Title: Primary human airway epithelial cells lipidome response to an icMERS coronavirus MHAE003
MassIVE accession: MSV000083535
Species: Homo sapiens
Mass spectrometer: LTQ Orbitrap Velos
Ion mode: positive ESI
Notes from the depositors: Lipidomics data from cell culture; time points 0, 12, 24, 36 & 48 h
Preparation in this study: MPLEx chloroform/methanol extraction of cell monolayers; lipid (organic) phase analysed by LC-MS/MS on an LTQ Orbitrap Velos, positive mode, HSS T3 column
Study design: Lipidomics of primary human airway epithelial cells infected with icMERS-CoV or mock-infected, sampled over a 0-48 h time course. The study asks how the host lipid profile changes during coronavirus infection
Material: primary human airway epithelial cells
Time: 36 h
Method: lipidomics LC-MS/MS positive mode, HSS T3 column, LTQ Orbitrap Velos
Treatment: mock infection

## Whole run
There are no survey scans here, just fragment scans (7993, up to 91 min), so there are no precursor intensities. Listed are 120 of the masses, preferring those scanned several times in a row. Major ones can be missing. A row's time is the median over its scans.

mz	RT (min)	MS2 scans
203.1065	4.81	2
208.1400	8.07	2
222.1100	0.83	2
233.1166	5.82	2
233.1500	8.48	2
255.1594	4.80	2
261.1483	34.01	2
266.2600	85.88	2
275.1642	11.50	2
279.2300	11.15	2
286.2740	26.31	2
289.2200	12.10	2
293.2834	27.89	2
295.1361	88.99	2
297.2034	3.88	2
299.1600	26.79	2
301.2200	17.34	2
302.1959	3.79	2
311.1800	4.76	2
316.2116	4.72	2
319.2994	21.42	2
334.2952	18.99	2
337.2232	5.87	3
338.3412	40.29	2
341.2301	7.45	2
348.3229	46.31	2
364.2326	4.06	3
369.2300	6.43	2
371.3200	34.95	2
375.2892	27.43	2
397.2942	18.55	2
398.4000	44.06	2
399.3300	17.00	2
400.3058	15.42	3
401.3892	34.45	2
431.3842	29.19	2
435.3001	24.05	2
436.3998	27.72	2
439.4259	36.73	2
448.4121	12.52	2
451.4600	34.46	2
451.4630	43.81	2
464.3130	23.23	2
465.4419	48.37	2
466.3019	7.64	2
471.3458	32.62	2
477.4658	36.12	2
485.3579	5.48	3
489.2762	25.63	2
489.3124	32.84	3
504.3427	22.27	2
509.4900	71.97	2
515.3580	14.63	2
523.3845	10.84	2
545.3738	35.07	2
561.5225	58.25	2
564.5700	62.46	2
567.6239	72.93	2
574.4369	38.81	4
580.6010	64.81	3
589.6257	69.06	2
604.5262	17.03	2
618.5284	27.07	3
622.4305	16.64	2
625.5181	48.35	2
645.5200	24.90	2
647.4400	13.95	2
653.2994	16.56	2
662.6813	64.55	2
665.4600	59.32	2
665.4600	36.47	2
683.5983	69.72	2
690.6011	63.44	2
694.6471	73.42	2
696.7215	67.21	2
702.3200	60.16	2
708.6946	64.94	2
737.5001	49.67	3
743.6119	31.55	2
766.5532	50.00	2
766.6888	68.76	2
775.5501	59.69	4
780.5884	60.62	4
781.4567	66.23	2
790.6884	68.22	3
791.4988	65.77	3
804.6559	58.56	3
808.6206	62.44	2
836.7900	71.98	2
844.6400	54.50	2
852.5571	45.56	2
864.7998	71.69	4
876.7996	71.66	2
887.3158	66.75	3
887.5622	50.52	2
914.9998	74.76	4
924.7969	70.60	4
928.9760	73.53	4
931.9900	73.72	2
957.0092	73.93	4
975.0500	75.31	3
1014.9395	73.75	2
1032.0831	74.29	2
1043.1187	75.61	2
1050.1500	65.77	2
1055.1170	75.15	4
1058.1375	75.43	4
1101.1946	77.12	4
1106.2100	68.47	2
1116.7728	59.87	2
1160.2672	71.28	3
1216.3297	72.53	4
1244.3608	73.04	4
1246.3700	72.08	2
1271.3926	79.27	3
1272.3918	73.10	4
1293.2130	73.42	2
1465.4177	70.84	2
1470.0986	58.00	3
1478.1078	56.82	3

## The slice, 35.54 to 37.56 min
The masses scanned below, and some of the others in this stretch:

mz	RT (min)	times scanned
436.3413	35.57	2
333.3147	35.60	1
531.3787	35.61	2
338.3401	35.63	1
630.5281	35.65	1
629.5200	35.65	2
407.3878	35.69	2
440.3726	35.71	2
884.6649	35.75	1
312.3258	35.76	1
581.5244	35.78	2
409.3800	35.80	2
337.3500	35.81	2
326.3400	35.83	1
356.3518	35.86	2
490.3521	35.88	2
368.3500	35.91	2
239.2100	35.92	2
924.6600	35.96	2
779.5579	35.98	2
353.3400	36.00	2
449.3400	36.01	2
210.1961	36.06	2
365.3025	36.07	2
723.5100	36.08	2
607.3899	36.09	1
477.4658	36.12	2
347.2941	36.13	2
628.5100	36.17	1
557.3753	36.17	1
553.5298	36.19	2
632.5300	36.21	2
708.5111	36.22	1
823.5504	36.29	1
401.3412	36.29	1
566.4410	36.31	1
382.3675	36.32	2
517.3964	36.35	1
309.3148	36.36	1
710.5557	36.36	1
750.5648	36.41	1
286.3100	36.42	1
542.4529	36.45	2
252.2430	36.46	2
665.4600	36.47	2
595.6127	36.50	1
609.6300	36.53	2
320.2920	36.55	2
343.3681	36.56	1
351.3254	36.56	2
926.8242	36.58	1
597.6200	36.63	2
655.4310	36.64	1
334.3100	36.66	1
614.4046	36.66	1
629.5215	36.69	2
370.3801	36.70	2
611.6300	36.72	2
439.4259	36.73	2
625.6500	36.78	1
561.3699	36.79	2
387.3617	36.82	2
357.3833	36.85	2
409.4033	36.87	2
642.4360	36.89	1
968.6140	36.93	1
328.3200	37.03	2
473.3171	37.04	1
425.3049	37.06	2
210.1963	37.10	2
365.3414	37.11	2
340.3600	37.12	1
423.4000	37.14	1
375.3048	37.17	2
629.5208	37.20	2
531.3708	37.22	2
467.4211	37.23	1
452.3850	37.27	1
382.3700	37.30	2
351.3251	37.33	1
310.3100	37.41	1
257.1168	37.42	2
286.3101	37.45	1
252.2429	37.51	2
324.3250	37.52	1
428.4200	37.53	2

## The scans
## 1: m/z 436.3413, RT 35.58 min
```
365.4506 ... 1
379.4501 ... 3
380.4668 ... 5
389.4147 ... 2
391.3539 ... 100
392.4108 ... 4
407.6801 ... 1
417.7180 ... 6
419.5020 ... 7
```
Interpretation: Best ion formula, uncertain: C26H46NO4+. Much of the strong signal is not assigned to this ion.

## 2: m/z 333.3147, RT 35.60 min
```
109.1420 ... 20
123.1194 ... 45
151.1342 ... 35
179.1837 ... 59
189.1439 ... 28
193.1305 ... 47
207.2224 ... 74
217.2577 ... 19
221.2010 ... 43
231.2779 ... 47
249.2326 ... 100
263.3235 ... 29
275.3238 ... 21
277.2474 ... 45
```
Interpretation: Best ion formula, uncertain: C23H41O+. A better scan would help confirm this. Much of the strong signal is not assigned to this ion.

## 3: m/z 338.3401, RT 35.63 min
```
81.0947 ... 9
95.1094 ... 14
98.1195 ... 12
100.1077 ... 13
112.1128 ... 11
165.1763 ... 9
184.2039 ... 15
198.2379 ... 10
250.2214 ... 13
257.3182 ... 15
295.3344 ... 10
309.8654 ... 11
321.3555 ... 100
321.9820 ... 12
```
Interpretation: Best ion formula, uncertain: C22H44NO+. A better scan would help confirm this. Much of the strong signal is not assigned to this ion.

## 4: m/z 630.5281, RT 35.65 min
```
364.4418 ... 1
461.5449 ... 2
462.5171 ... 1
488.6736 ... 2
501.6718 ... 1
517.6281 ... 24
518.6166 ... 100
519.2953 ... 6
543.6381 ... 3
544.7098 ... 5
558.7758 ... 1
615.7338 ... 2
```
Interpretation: Reads as inorganic or metal-containing ion. A better scan would help confirm this.

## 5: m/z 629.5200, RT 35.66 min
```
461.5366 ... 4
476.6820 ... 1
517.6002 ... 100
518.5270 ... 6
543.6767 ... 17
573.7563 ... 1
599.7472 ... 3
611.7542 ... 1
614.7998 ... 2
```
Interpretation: Reads as inorganic or metal-containing ion. A better scan would help confirm this.

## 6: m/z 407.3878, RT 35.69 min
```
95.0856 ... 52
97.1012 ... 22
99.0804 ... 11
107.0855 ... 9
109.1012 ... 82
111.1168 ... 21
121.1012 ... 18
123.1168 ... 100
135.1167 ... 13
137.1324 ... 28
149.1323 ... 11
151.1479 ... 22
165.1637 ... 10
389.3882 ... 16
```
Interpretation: C27H51O2+; most likely C27H50O2 as [M+H]+. No structure assigned.
Peaks: 95.0856 C7H11+; 97.1012 C7H13+; 99.0804 C6H11O+; 107.0855 C8H11+; 109.1012 C8H13+; 111.1168 C8H15+; 121.1012 C9H13+; 123.1168 C9H15+; 135.1167 C10H15+; 137.1324 C10H17+; 149.1323 C11H17+; 151.1479 C11H19+; 165.1637 C12H21+

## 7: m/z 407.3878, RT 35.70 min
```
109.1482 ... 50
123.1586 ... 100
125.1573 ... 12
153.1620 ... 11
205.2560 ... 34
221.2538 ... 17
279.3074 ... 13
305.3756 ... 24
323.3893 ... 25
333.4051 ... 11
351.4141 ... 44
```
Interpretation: Composition C27H51O2+; not identified further. A better scan would help confirm this. Much of the strong signal is not assigned to this ion.

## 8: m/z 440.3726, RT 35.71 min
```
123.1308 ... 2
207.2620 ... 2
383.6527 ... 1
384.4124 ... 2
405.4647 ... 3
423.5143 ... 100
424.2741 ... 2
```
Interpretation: Best ion formula, uncertain: C26H50NO4+. A better scan would help confirm this. Much of the strong signal is not assigned to this ion.

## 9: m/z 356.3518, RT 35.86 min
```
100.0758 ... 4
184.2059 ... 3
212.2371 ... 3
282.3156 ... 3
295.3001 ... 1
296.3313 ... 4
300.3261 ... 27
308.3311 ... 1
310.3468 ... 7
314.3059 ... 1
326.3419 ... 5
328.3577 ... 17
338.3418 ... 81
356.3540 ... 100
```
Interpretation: A weak lead: SPB 22:1;O2, C22H45NO2, [M+H]+.
Peaks: 100.0758 C5H10NO+; 296.3313 C20H42N+ (C2H4O2 lost); 300.3261 C19H42NO+ (C3H4O lost); 310.3468 C21H44N+ (CH2O2 lost); 326.3419 C21H44NO+ (CH2O lost); 328.3577 C21H46NO+ (CO lost); 338.3418 C22H44NO+ (H2O lost); 356.3540 C22H46NO2+ (precursor)

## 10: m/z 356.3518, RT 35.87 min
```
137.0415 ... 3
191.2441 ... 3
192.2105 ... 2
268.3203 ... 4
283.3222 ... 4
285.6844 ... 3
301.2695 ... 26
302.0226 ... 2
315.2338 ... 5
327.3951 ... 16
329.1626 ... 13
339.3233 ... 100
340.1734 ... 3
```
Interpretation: Composition C22H46NO2+; not identified further.
Peaks: 339.3233 C22H43O2+ (NH3 lost)

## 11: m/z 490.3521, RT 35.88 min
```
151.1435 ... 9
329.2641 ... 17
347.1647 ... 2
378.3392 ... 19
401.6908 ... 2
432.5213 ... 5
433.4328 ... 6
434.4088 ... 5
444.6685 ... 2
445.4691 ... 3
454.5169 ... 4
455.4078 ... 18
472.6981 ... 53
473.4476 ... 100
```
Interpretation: Best ion formula, uncertain: C29H48NO5+. A better scan would help confirm this. Much of the strong signal is not assigned to this ion.

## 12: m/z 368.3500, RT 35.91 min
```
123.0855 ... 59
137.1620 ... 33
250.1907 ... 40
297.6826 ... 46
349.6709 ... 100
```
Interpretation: Best ion formula, uncertain: C23H46NO2+. A better scan would help confirm this. Much of the strong signal is not assigned to this ion.

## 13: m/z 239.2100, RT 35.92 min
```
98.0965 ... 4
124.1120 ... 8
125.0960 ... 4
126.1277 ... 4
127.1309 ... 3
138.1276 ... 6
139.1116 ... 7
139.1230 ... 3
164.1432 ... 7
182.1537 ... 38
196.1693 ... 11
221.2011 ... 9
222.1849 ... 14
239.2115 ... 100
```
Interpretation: C14H27N2O+; most likely C14H26N2O as [M+H]+. No structure assigned.
Peaks: 98.0965 C6H12N+; 124.1120 C8H14N+; 125.0960 C8H13O+; 126.1277 C8H16N+; 138.1276 C9H16N+; 139.1116 C9H15O+; 139.1230 C8H15N2+; 164.1432 C11H18N+ (C3H9NO lost); 182.1537 C11H20NO+ (C3H7N lost); 196.1693 C12H22NO+ (C2H5N lost); 221.2011 C14H25N2+ (H2O lost); 222.1849 C14H24NO+ (NH3 lost); 239.2115 C14H27N2O+ (precursor)

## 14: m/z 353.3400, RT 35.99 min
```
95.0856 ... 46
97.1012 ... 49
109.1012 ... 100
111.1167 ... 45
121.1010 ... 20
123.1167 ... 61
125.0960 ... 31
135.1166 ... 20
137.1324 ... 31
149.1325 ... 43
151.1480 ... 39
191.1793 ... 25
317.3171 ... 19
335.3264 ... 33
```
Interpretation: C23H45O2+; most likely C23H44O2 as [M+H]+. No structure assigned.
Peaks: 95.0856 C7H11+; 97.1012 C7H13+; 109.1012 C8H13+; 111.1167 C8H15+; 121.1010 C9H13+; 123.1167 C9H15+; 125.0960 C8H13O+; 135.1166 C10H15+; 137.1324 C10H17+; 149.1325 C11H17+; 151.1480 C11H19+; 191.1793 C14H23+

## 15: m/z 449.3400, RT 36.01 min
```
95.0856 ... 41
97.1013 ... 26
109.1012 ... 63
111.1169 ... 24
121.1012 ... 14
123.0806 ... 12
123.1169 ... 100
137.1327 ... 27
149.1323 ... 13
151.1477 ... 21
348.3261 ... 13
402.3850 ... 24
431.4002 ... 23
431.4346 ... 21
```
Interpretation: Best ion formula, uncertain: C31H45O2+. The call may need more than this one scan.
Peaks: 95.0856 C7H11+; 97.1013 C7H13+; 109.1012 C8H13+; 111.1169 C8H15+; 121.1012 C9H13+; 123.0806 C8H11O+; 123.1169 C9H15+; 137.1327 C10H17+; 149.1323 C11H17+; 151.1477 C11H19+
Possible structures for C31H44O2 [M+H]+ (probability): 0.19 CC(=CCC1=C(C)C(=O)c2ccccc2C1=O)CCC=C(C)CCCC(C)CCCC(C)C; 0.81 other

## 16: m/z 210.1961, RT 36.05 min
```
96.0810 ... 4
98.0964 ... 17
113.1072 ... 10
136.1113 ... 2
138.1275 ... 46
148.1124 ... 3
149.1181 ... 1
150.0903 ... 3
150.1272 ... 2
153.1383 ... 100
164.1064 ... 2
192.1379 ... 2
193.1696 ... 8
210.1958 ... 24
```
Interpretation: C12H24N3+; most likely C12H23N3 as [M+H]+. No structure assigned.
Peaks: 96.0810 C6H10N+; 98.0964 C6H12N+; 113.1072 C6H13N2+ (C6H11N lost); 138.1275 C9H16N+ (C3H8N2 lost); 153.1383 C9H17N2+ (C3H7N lost); 193.1696 C12H21N2+ (NH3 lost); 210.1958 C12H24N3+ (precursor)

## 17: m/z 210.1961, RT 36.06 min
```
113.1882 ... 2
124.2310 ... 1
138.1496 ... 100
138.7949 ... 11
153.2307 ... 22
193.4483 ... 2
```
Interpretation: Composition C12H24N3+; not identified further. A better scan would help confirm this. Much of the strong signal is not assigned to this ion.

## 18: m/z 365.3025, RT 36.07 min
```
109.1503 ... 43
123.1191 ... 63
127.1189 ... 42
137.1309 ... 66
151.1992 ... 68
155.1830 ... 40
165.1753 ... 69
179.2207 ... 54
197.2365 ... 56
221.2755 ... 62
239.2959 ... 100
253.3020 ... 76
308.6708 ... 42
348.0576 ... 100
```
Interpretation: Best ion formula, uncertain: C23H41O3+. Another ion of the same compound would help confirm this. Much of the strong signal is not assigned to this ion.

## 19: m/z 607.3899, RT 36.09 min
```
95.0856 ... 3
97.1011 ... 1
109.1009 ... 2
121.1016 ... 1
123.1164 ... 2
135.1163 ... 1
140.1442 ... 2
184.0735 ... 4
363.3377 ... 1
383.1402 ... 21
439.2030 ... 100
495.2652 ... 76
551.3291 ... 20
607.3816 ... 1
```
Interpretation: C38H56O4P+; most likely C38H55O4P as [M+H]+. No structure assigned. Class: Organic phosphoric acids and derivatives.
Peaks: 383.1402 C22H24O4P+; 439.2030 C26H32O4P+; 495.2652 C30H40O4P+; 551.3291 C34H48O4P+ (C4H8 lost)
Possible structures for C38H55O4P [M+H]+ (probability): 0.16 CC(C)(C)c1ccc(OP(=O)(Oc2ccc(C(C)(C)C)cc2C(C)(C)C)Oc2ccc(C(C)(C)C)cc2C(C)(C)C)cc1 (in silico); 0.04 (2-tert-butylphenyl) bis(2,4-ditert-butylphenyl) phosphate, CC(C)(C)c1ccc(OP(=O)(Oc2ccccc2C(C)(C)C)Oc2ccc(C(C)(C)C)cc2C(C)(C)C)c(C(C)(C)C)c1; 0.80 other

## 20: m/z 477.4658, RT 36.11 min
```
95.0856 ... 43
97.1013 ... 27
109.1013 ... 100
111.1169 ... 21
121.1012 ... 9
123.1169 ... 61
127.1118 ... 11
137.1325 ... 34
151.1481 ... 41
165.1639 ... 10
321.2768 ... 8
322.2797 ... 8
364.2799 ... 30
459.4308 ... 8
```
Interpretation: Best ion formula, uncertain: C32H61O2+.
Peaks: 95.0856 C7H11+; 97.1013 C7H13+; 109.1013 C8H13+; 111.1169 C8H15+; 121.1012 C9H13+; 123.1169 C9H15+; 127.1118 C8H15O+; 137.1325 C10H17+; 151.1481 C11H19+; 165.1639 C12H21+; 321.2768 C21H37O2+

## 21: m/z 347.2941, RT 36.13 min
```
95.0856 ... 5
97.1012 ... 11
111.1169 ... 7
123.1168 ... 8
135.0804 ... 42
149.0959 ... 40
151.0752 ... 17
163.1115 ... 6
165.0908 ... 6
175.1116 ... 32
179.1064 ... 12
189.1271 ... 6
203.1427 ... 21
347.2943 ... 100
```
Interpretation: Composition C23H39O2+; not identified further.
Peaks: 95.0856 C7H11+; 97.1012 C7H13+; 111.1169 C8H15+; 123.1168 C9H15+; 135.0804 C9H11O+; 149.0959 C10H13O+; 151.0752 C9H11O2+; 163.1115 C11H15O+; 165.0908 C10H13O2+; 175.1116 C12H15O+; 179.1064 C11H15O2+; 189.1271 C13H17O+; 203.1427 C14H19O+; 347.2943 C23H39O2+ (precursor)

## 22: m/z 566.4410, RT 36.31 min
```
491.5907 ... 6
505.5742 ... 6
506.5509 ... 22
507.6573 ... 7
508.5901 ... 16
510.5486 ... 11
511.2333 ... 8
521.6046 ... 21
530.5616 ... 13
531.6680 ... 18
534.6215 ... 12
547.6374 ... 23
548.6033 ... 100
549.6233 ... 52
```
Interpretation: Best ion formula, uncertain: C33H60NO6+. A better scan would help confirm this. Much of the strong signal is not assigned to this ion.

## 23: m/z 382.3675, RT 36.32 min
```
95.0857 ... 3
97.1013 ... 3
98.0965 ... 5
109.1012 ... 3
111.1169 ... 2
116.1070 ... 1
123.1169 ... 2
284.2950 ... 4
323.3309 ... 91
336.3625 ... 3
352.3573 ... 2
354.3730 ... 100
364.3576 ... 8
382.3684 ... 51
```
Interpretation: Best ion formula, uncertain: C24H48NO2+. A better scan would help confirm this.
Peaks: 98.0965 C6H12N+; 284.2950 C18H38NO+ (C6H10O lost); 323.3309 C22H43O+ (C2H5NO lost); 354.3730 C23H48NO+ (CO lost); 364.3576 C24H46NO+ (H2O lost); 382.3684 C24H48NO2+ (precursor)

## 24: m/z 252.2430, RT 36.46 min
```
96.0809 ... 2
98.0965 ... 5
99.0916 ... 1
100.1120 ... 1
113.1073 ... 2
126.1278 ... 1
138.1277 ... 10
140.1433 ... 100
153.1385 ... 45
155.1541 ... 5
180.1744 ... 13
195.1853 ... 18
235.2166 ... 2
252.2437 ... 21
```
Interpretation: C15H30N3+; most likely C15H29N3 as [M+H]+. No structure assigned.
Peaks: 98.0965 C6H12N+; 138.1277 C9H16N+; 140.1433 C9H18N+; 153.1385 C9H17N2+ (C6H13N lost); 155.1541 C9H19N2+ (C6H11N lost); 180.1744 C12H22N+ (C3H8N2 lost); 195.1853 C12H23N2+ (C3H7N lost); 252.2437 C15H30N3+ (precursor)

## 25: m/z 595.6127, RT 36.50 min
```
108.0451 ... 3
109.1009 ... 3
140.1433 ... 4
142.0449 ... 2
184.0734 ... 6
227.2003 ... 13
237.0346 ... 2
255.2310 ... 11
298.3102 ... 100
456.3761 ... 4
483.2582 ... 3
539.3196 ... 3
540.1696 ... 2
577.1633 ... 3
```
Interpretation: Composition C38H79N2O2+; not identified further.
Peaks: 140.1433 C9H18N+; 227.2003 C14H27O2+; 255.2310 C16H31O2+; 298.3102 C19H40NO+

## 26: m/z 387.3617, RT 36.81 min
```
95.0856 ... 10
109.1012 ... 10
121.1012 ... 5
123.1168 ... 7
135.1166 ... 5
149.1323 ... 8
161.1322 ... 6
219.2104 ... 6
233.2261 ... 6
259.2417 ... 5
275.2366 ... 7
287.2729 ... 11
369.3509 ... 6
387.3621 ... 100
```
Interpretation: Composition C27H47O+; not identified further. Class: Steroids and steroid derivatives.
Peaks: 95.0856 C7H11+; 109.1012 C8H13+; 121.1012 C9H13+; 123.1168 C9H15+; 135.1166 C10H15+; 149.1323 C11H17+; 161.1322 C12H17+; 219.2104 C16H27+; 233.2261 C17H29+; 259.2417 C19H31+; 275.2366 C19H31O+; 287.2729 C21H35+; 369.3509 C27H45+ (H2O lost); 387.3621 C27H47O+ (precursor)

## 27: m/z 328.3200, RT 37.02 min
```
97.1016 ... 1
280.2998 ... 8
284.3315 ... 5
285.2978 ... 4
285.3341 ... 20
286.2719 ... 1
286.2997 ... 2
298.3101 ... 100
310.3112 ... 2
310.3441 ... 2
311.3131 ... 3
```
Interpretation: C20H42NO2+; most likely C20H41NO2 as [M+H]+. No structure assigned.
Peaks: 280.2998 C19H38N+ (CH4O2 lost); 284.3315 C19H42N+ (CO2 lost); 298.3101 C19H40NO+ (CH2O lost)
Possible structures for C20H41NO2 [M+H]+ (probability): 0.23 NAE 18:0, CCCCCCCCCCCCCCCCCC(=O)NCCO; 0.03 N,N-Dimethylsphingosine, CCCCCCCCCCCCCC=CC(O)C(CO)N(C)C; 0.74 other

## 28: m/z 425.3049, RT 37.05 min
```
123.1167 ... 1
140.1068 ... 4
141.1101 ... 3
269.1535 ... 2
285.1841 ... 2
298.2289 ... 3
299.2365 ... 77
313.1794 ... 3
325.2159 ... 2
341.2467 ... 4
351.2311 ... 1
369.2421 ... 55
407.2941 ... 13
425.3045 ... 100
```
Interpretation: Composition C28H41O3+; not identified further.
Peaks: 299.2365 C21H31O+; 313.1794 C20H25O3+; 341.2467 C23H33O2+ (C5H8O lost); 369.2421 C24H33O3+ (C4H8 lost); 407.2941 C28H39O2+ (H2O lost); 425.3045 C28H41O3+ (precursor)

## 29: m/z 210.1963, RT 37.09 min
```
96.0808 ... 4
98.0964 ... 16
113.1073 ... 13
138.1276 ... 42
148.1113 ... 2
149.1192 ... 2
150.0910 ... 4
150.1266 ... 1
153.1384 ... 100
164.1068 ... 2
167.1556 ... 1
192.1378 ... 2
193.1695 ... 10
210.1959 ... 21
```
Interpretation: C12H24N3+; most likely C12H23N3 as [M+H]+. No structure assigned.
Peaks: 96.0808 C6H10N+; 98.0964 C6H12N+; 113.1073 C6H13N2+ (C6H11N lost); 138.1276 C9H16N+ (C3H8N2 lost); 153.1384 C9H17N2+ (C3H7N lost); 193.1695 C12H21N2+ (NH3 lost); 210.1959 C12H24N3+ (precursor)

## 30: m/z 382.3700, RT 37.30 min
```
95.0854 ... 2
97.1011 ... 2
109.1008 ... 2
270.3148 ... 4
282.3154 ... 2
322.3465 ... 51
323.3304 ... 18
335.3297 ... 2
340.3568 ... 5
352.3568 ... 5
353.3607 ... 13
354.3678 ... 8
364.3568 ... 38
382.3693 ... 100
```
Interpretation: C24H48NO2+; most likely C24H47NO2 as [M+H]+. No structure assigned.
Peaks: 270.3148 C18H40N+; 282.3154 C19H40N+; 322.3465 C22H44N+ (C2H4O2 lost); 323.3304 C22H43O+ (C2H5NO lost); 340.3568 C22H46NO+ (C2H2O lost); 352.3568 C23H46NO+ (CH2O lost); 364.3568 C24H46NO+ (H2O lost); 382.3693 C24H48NO2+ (precursor)

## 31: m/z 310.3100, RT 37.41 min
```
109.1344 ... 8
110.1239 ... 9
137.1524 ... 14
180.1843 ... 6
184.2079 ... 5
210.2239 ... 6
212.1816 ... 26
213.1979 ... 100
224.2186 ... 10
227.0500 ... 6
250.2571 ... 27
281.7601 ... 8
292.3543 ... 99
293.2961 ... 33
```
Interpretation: Best ion formula, uncertain: C20H40NO+. A better scan would help confirm this. Much of the strong signal is not assigned to this ion.

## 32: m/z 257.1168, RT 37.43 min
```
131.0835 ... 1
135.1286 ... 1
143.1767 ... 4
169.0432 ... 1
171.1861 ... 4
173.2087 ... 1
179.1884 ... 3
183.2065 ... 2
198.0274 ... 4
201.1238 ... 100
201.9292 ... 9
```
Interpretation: Best ion formula, uncertain: C16H17O3+. A better scan would help confirm this. Much of the strong signal is not assigned to this ion.

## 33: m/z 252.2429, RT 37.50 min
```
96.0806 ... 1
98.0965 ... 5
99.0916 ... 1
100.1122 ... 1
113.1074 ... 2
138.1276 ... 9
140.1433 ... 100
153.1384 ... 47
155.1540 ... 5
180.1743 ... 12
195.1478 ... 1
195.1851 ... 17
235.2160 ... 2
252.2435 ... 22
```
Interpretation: C15H30N3+; most likely C15H29N3 as [M+H]+. No structure assigned.
Peaks: 98.0965 C6H12N+; 138.1276 C9H16N+; 140.1433 C9H18N+; 153.1384 C9H17N2+ (C6H13N lost); 155.1540 C9H19N2+ (C6H11N lost); 180.1743 C12H22N+ (C3H8N2 lost); 195.1851 C12H23N2+ (C3H7N lost); 252.2435 C15H30N3+ (precursor)

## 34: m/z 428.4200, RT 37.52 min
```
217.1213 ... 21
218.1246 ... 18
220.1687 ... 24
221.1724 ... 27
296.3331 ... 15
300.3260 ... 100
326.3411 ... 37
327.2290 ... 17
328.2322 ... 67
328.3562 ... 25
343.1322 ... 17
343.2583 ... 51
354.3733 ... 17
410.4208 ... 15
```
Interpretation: No confident formula. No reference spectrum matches.

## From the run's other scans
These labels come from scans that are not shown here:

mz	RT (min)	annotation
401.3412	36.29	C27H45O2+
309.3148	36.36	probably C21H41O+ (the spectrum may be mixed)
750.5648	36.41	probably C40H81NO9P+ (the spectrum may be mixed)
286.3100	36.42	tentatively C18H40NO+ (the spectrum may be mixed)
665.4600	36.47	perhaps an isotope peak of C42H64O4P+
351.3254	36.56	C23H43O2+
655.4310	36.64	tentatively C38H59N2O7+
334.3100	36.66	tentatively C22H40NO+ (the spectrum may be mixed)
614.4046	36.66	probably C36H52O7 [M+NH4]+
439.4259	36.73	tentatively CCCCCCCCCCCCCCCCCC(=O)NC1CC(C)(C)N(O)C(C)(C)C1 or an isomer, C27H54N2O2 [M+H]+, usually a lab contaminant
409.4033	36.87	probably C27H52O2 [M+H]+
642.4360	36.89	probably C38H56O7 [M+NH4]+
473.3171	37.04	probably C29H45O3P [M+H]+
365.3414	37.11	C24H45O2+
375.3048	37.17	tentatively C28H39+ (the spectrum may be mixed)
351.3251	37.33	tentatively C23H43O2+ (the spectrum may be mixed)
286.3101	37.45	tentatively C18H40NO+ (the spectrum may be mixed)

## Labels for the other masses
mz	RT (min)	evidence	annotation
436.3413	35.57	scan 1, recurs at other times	tentatively C26H46NO4+ (the spectrum may be mixed) (perhaps background, or a peak's tail)
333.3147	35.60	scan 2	tentatively C23H41O+ (the spectrum may be mixed)
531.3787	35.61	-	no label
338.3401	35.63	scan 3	tentatively C22H44NO+ (the spectrum may be mixed)
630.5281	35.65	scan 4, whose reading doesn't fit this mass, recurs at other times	no label (perhaps background, or a peak's tail)
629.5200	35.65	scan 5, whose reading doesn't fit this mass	no label
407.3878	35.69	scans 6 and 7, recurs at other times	probably C27H50O2 [M+H]+ (perhaps background, or a peak's tail)
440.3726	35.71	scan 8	tentatively C26H50NO4+ (the spectrum may be mixed)
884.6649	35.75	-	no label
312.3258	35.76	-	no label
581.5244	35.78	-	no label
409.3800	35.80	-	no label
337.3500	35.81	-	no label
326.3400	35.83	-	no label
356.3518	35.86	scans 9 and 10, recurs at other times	tentatively SPB 22:1;O2, C22H45NO2 [M+H]+ (perhaps background, or a peak's tail)
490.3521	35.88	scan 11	tentatively C29H48NO5+ (the spectrum may be mixed)
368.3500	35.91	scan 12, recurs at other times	tentatively C23H46NO2+ (the spectrum may be mixed) (perhaps background, or a peak's tail)
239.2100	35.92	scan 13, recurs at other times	probably C14H26N2O [M+H]+ (perhaps background, or a peak's tail)
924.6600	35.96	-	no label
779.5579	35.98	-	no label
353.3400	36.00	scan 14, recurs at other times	probably C23H44O2 [M+H]+ (perhaps background, or a peak's tail)
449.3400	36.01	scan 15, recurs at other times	tentatively C31H45O2+ (perhaps background, or a peak's tail)
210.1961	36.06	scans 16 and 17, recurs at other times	probably C12H23N3 [M+H]+ (perhaps background, or a peak's tail)
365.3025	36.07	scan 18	tentatively C23H41O3+ (the spectrum may be mixed)
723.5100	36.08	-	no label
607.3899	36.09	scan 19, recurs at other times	probably C38H55O4P [M+H]+ (perhaps background, or a peak's tail)
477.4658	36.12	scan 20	tentatively C32H61O2+
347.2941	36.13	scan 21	C23H39O2+
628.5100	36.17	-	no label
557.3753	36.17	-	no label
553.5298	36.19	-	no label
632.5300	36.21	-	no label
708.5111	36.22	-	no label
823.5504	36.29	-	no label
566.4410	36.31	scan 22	tentatively C33H60NO6+ (the spectrum may be mixed)
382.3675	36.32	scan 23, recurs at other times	tentatively C24H48NO2+ (perhaps background, or a peak's tail)
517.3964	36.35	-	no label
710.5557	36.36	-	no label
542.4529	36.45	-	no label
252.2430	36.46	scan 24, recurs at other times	probably C15H29N3 [M+H]+ (perhaps background, or a peak's tail)
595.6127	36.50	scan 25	C38H79N2O2+
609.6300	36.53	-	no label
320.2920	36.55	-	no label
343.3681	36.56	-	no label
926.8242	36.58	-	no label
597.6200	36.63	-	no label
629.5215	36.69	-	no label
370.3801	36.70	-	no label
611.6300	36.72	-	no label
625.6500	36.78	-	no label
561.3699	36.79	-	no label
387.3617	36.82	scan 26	C27H47O+
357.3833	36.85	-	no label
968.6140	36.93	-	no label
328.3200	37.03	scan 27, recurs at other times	probably C20H41NO2 [M+H]+ (perhaps background, or a peak's tail)
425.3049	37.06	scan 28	C28H41O3+
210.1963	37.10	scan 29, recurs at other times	probably C12H23N3 [M+H]+ (perhaps background, or a peak's tail)
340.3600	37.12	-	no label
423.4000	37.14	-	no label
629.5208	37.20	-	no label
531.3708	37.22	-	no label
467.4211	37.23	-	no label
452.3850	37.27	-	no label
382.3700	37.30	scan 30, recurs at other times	probably C24H47NO2 [M+H]+ (perhaps background, or a peak's tail)
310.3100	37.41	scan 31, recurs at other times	tentatively C20H40NO+ (the spectrum may be mixed) (perhaps background, or a peak's tail)
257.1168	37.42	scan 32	tentatively C16H17O3+ (the spectrum may be mixed)
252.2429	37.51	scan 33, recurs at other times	probably C15H29N3 [M+H]+ (perhaps background, or a peak's tail)
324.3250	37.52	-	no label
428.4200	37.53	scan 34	no label